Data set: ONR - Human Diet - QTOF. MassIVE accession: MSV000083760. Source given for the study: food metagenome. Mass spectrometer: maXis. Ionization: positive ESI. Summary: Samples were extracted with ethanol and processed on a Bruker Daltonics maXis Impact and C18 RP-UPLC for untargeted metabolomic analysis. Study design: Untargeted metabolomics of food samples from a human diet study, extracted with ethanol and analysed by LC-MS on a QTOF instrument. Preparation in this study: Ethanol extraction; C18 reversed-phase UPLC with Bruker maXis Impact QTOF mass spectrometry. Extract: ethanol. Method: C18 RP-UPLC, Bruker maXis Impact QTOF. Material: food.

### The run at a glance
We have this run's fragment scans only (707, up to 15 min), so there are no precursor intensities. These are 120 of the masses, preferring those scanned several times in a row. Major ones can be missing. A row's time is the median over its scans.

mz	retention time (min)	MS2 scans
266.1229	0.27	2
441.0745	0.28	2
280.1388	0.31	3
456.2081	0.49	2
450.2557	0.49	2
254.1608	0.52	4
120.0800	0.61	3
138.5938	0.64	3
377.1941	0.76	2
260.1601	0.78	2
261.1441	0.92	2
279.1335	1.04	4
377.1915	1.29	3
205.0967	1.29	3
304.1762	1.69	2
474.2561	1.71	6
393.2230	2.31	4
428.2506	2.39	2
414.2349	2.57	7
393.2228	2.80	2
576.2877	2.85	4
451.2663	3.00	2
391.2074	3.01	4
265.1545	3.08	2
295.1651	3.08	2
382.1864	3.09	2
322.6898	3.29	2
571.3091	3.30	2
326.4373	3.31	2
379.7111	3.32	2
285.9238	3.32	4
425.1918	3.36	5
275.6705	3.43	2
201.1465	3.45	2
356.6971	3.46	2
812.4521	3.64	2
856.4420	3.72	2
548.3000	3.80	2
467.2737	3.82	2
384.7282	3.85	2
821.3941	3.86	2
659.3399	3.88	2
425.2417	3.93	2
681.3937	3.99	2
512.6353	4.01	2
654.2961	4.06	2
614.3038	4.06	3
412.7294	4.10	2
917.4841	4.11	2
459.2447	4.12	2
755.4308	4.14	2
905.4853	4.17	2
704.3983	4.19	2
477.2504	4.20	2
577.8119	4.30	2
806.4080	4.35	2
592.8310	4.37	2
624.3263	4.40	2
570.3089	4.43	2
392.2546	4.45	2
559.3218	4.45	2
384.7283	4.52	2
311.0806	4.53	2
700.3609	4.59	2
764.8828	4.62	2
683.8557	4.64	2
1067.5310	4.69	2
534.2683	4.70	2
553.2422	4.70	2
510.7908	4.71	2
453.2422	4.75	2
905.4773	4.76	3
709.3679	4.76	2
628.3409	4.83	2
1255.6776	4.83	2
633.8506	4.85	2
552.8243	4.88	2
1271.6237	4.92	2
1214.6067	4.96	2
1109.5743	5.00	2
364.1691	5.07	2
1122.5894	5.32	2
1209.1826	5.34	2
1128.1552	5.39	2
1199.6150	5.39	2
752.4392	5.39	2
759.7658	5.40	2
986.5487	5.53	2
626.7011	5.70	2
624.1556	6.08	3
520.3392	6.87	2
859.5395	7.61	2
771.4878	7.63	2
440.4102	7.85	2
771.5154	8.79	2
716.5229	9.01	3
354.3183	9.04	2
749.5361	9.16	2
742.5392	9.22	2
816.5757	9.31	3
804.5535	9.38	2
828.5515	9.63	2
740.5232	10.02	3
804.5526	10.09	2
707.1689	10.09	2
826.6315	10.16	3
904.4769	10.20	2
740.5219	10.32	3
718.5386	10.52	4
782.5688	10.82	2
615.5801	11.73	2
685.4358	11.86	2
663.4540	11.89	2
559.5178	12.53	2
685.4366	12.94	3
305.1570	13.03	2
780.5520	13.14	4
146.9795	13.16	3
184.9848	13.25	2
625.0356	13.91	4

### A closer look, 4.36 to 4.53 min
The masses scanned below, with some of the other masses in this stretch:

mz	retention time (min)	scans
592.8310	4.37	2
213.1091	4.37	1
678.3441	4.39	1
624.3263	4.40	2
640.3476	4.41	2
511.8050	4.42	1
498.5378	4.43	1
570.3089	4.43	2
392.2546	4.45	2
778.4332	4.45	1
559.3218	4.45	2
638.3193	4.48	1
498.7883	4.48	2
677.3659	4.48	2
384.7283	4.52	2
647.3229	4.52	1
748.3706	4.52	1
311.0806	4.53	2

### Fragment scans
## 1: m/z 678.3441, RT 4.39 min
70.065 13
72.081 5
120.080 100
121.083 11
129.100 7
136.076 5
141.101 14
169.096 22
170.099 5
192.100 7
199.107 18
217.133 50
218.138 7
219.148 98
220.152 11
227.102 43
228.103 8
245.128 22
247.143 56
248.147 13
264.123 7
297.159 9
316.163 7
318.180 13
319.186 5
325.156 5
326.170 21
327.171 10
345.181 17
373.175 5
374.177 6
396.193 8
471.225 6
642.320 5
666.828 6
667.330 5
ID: By mass alone: 120.080 C8H10N+, 70.065 C4H8N+. Commonly read as 120.080 (phenylalanine immonium), though other structures fit.

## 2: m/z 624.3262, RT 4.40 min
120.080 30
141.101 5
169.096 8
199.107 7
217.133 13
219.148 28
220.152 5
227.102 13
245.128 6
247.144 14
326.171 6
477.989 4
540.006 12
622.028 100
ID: Tentative composition C28H50NO14+. The call may need more than this one scan. Much of the strong signal is not assigned to this ion.

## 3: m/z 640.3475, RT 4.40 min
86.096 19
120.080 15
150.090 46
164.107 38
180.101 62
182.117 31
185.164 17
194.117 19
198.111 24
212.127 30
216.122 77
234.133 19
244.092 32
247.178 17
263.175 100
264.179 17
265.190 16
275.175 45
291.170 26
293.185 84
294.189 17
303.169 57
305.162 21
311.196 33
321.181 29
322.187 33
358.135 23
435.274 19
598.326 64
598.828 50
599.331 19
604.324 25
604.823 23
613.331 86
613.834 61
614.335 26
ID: Precursor loses HCN to 613.331, 2 H2O to 604.324. By mass alone: 164.107 C10H14NO+, 120.080 C8H10N+, 86.096 C5H12N+. Commonly read as 86.096 (leucine or isoleucine immonium), though other structures fit.

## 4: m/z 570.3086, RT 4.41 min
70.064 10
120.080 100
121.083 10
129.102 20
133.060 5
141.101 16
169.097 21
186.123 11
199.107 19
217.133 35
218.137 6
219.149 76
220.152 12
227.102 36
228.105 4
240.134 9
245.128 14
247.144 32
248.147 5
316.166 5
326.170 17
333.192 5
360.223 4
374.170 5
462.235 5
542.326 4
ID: By mass alone: 120.080 C8H10N+, 70.064 C4H8N+. Commonly read as 120.080 (phenylalanine immonium), though other structures fit.

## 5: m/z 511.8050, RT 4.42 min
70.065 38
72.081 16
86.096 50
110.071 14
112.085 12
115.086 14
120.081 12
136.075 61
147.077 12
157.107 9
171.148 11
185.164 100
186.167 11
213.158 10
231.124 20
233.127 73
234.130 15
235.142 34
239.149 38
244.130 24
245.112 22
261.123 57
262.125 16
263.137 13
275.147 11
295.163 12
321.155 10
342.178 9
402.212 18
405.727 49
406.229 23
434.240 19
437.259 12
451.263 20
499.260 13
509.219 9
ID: By mass alone: 120.081 C8H10N+, 115.086 C5H11N2O+, 86.096 C5H12N+, 72.081 C4H10N+, 70.065 C4H8N+. Commonly read as 86.096 (leucine or isoleucine immonium), 70.065 (proline immonium), though other structures fit.

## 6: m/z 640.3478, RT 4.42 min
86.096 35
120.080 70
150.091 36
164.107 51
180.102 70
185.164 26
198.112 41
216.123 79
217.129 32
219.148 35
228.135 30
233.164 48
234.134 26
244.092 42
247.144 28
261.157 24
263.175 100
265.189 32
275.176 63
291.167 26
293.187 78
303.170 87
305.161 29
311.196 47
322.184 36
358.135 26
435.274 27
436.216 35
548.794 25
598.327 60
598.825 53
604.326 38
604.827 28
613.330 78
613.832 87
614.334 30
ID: Precursor loses 2 H2O to 604.326. By mass alone: 164.107 C10H14NO+, 120.080 C8H10N+, 86.096 C5H12N+. Commonly read as 120.080 (phenylalanine immonium), 86.096 (leucine or isoleucine immonium), though other structures fit.

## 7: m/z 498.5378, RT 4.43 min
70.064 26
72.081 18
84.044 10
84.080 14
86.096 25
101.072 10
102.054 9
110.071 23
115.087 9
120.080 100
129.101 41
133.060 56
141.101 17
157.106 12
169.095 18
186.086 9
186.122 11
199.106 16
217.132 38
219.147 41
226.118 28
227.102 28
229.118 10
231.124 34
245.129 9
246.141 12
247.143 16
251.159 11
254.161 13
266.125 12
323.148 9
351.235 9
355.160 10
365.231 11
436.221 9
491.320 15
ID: By mass alone: 120.080 C8H10N+, 115.087 C5H11N2O+, 102.054 C4H8NO2+, 101.072 C4H9N2O+, 86.096 C5H12N+, 84.080 C5H10N+, 84.044 C4H6NO+, 72.081 C4H10N+, 70.064 C4H8N+. Commonly read as 120.080 (phenylalanine immonium), 86.096 (leucine or isoleucine immonium), 70.064 (proline immonium), though other structures fit.

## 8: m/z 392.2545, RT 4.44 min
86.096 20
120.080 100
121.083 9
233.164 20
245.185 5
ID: Tentatively Phe-Leu-Ile, CCC(C)C(NC(=O)C(CC(C)C)NC(=O)C(N)Cc1ccccc1)C(=O)O or a related isomer (C21H33N3O4, [M+H]+). Estimated probability 0.53. Class: Polypeptides.
Fragment ions:
- 245.185 C12H25N2O3+
- 233.164 C14H21N2O+
- 120.080 C8H10N+
- 86.096 C5H12N+

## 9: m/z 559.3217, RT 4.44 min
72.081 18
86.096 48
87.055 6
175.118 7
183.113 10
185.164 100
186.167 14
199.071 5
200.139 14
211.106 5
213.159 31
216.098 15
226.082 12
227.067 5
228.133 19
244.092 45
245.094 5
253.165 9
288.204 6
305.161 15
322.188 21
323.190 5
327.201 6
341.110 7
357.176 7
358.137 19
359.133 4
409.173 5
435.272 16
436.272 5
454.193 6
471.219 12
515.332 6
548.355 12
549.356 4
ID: By mass alone: 87.055 C3H7N2O+, 86.096 C5H12N+, 72.081 C4H10N+. Commonly read as 86.096 (leucine or isoleucine immonium), though other structures fit.

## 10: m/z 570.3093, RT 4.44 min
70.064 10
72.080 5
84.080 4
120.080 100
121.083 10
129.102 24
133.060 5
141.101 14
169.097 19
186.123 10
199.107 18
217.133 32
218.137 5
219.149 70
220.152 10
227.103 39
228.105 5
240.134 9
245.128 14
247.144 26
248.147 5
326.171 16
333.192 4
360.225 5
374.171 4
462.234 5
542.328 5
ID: By mass alone: 120.080 C8H10N+, 70.064 C4H8N+. Commonly read as 120.080 (phenylalanine immonium), though other structures fit.

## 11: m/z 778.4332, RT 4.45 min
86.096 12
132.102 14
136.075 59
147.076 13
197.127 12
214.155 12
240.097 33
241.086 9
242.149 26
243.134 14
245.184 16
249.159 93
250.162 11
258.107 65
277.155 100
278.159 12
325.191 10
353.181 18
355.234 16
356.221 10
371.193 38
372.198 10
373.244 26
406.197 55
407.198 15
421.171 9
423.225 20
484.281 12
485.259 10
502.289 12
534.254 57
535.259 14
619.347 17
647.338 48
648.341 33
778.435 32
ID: By mass alone: 132.102 C6H14NO2+, 86.096 C5H12N+.

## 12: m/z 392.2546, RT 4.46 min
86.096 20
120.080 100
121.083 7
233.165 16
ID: Tentatively Phe-Leu-Ile, CCC(C)C(NC(=O)C(CC(C)C)NC(=O)C(N)Cc1ccccc1)C(=O)O or a related isomer (C21H33N3O4, [M+H]+). Estimated probability 0.53. Class: Polypeptides.
Fragment ions:
- 233.165 C14H21N2O+
- 120.080 C8H10N+
- 86.096 C5H12N+

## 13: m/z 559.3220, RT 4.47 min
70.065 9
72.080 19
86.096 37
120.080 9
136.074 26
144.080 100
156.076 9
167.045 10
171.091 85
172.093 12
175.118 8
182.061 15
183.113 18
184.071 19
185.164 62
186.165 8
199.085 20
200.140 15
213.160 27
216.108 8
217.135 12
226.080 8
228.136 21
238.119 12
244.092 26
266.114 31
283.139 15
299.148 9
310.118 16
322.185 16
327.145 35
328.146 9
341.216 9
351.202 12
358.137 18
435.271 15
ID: By mass alone: 144.080 C10H10N+, 120.080 C8H10N+, 86.096 C5H12N+, 72.080 C4H10N+, 70.065 C4H8N+.

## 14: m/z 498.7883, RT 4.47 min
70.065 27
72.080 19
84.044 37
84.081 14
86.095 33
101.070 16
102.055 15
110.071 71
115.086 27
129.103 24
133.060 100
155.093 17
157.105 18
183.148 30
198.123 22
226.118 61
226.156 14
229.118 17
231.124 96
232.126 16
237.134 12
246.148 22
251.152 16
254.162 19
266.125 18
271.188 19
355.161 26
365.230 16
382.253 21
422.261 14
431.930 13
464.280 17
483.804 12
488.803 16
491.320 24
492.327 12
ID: By mass alone: 129.103 C6H13N2O+, 115.086 C5H11N2O+, 102.055 C4H8NO2+, 101.070 C4H9N2O+, 86.095 C5H12N+, 84.081 C5H10N+, 84.044 C4H6NO+, 72.080 C4H10N+, 70.065 C4H8N+. Commonly read as 86.095 (leucine or isoleucine immonium), 84.044 (glutamate or glutamine fragment), 70.065 (proline immonium), though other structures fit.

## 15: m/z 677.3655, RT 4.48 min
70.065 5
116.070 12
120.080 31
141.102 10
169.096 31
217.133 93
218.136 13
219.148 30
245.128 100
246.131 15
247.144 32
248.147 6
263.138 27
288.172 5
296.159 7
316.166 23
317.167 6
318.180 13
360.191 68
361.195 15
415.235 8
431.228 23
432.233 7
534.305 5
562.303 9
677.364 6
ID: Likely CC(NC(=O)C(NC(=O)C(N)Cc1ccccc1)C(C)C)C(=O)N1CCCC1C(=O)NC(Cc1ccccc1)C(=O)N1CCCC1C(=O)O or a close isomer (C36H48N6O7, [M+H]+). Estimated probability 0.76. Class: Polypeptides.
Fragment ions:
- 677.364 C36H49N6O7+ precursor
- 360.191 C19H26N3O4+
- 318.180 C17H24N3O3+
- 296.159 C14H22N3O4+
- 288.172 C21H22N+
- 263.138 C14H19N2O3+
- 247.144 C14H19N2O2+
- 245.128 C14H17N2O2+
- 219.148 C13H19N2O+
- 217.133 C13H17N2O+
- 169.096 C8H13N2O2+
- 141.102 C7H13N2O+
- 120.080 C8H10N+
- 116.070 C5H10NO2+
- 70.065 C4H8N+

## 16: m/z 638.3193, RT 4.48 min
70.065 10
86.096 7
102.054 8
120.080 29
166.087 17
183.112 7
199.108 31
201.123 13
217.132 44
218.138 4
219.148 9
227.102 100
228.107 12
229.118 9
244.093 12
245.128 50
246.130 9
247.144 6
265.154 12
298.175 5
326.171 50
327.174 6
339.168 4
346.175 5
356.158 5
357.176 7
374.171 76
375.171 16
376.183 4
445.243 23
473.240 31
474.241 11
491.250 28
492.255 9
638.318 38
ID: Likely formula C33H43N5O8 ([M+H]+, ion C33H44N5O8+). Estimated probability 0.99.
Candidates for C33H43N5O8 [M+H]+, with the chance of each:
- CC(C)C(NC(=O)C(CCC(=O)O)NC(=O)C1CCCN1C(=O)C(N)Cc1ccccc1)C(=O)NC(Cc1ccccc1)C(=O)O (in silico) 0.22
- something else 0.78
Fragment ions:
- 638.318 C33H44N5O8+ precursor
- 375.171 C23H23N2O3+
- 357.176 C15H25N4O6+
- 356.158 C19H22N3O4+
- 346.175 C18H24N3O4+
- 339.168 C20H23N2O3+
- 298.175 C14H24N3O4+
- 265.154 C14H21N2O3+
- 247.144 C14H19N2O2+
- 245.128 C14H17N2O2+
- 229.118 C10H17N2O4+
- 227.102 C10H15N2O4+
- 219.148 C13H19N2O+
- 217.132 C13H17N2O+
- 201.123 C9H17N2O3+
- 199.108 C9H15N2O3+
- 183.112 C9H15N2O2+
- 120.080 C8H10N+
- 102.054 C4H8NO2+
- 86.096 C5H12N+
- 70.065 C4H8N+

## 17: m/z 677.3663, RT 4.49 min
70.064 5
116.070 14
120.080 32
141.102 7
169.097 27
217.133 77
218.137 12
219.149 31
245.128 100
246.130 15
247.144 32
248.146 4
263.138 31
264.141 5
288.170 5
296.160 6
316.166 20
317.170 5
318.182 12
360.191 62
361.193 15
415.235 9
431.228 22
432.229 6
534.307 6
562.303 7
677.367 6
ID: Likely CC(NC(=O)C(NC(=O)C(N)Cc1ccccc1)C(C)C)C(=O)N1CCCC1C(=O)NC(Cc1ccccc1)C(=O)N1CCCC1C(=O)O or a close isomer (C36H48N6O7, [M+H]+). Estimated probability 0.76. Class: Polypeptides.
Fragment ions:
- 677.367 C36H49N6O7+ precursor
- 296.160 C14H22N3O4+
- 288.170 C16H22N3O2+
- 263.138 C14H19N2O3+
- 247.144 C14H19N2O2+
- 245.128 C14H17N2O2+
- 219.149 C13H19N2O+
- 217.133 C13H17N2O+
- 169.097 C8H13N2O2+
- 141.102 C7H13N2O+
- 120.080 C8H10N+
- 116.070 C5H10NO2+
- 70.064 C4H8N+

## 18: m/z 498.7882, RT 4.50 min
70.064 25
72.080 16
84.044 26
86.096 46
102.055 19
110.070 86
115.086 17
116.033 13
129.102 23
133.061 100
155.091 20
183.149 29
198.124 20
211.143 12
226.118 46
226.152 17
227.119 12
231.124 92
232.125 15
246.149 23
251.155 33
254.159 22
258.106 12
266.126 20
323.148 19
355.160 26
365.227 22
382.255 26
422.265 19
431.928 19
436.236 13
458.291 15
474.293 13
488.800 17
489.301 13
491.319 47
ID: By mass alone: 155.091 C6H11N4O+, 116.033 C4H6NO3+, 115.086 C5H11N2O+, 110.070 C5H8N3+, 102.055 C4H8NO2+, 86.096 C5H12N+, 84.044 C4H6NO+, 72.080 C4H10N+, 70.064 C4H8N+. Commonly read as 110.070 (histidine immonium), 86.096 (leucine or isoleucine immonium), 84.044 (glutamate or glutamine fragment), though other structures fit.

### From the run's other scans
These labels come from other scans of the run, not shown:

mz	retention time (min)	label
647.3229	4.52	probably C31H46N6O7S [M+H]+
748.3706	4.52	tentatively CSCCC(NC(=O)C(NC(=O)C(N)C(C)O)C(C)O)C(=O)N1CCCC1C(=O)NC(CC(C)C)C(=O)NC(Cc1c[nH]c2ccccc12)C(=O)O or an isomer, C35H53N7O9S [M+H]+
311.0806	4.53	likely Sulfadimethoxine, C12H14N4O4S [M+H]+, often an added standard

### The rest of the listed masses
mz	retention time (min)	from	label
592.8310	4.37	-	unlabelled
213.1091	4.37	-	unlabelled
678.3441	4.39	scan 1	unlabelled
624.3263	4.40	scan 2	tentatively C28H50NO14+ (the spectrum may be mixed)
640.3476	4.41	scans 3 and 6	unlabelled
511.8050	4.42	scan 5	unlabelled
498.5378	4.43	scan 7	unlabelled
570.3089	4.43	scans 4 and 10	unlabelled
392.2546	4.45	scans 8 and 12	tentatively Phe-Leu-Ile or an isomer, C21H33N3O4 [M+H]+
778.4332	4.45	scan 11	unlabelled
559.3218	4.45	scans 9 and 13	unlabelled
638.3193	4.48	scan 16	probably C33H43N5O8 [M+H]+
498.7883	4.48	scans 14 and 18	unlabelled
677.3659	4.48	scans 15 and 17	likely CC(NC(=O)C(NC(=O)C(N)Cc1ccccc1)C(C)C)C(=O)N1CCCC1C(=O)NC(Cc1ccccc1)C(=O)N1CCCC1C(=O)O or an isomer, C36H48N6O7 [M+H]+
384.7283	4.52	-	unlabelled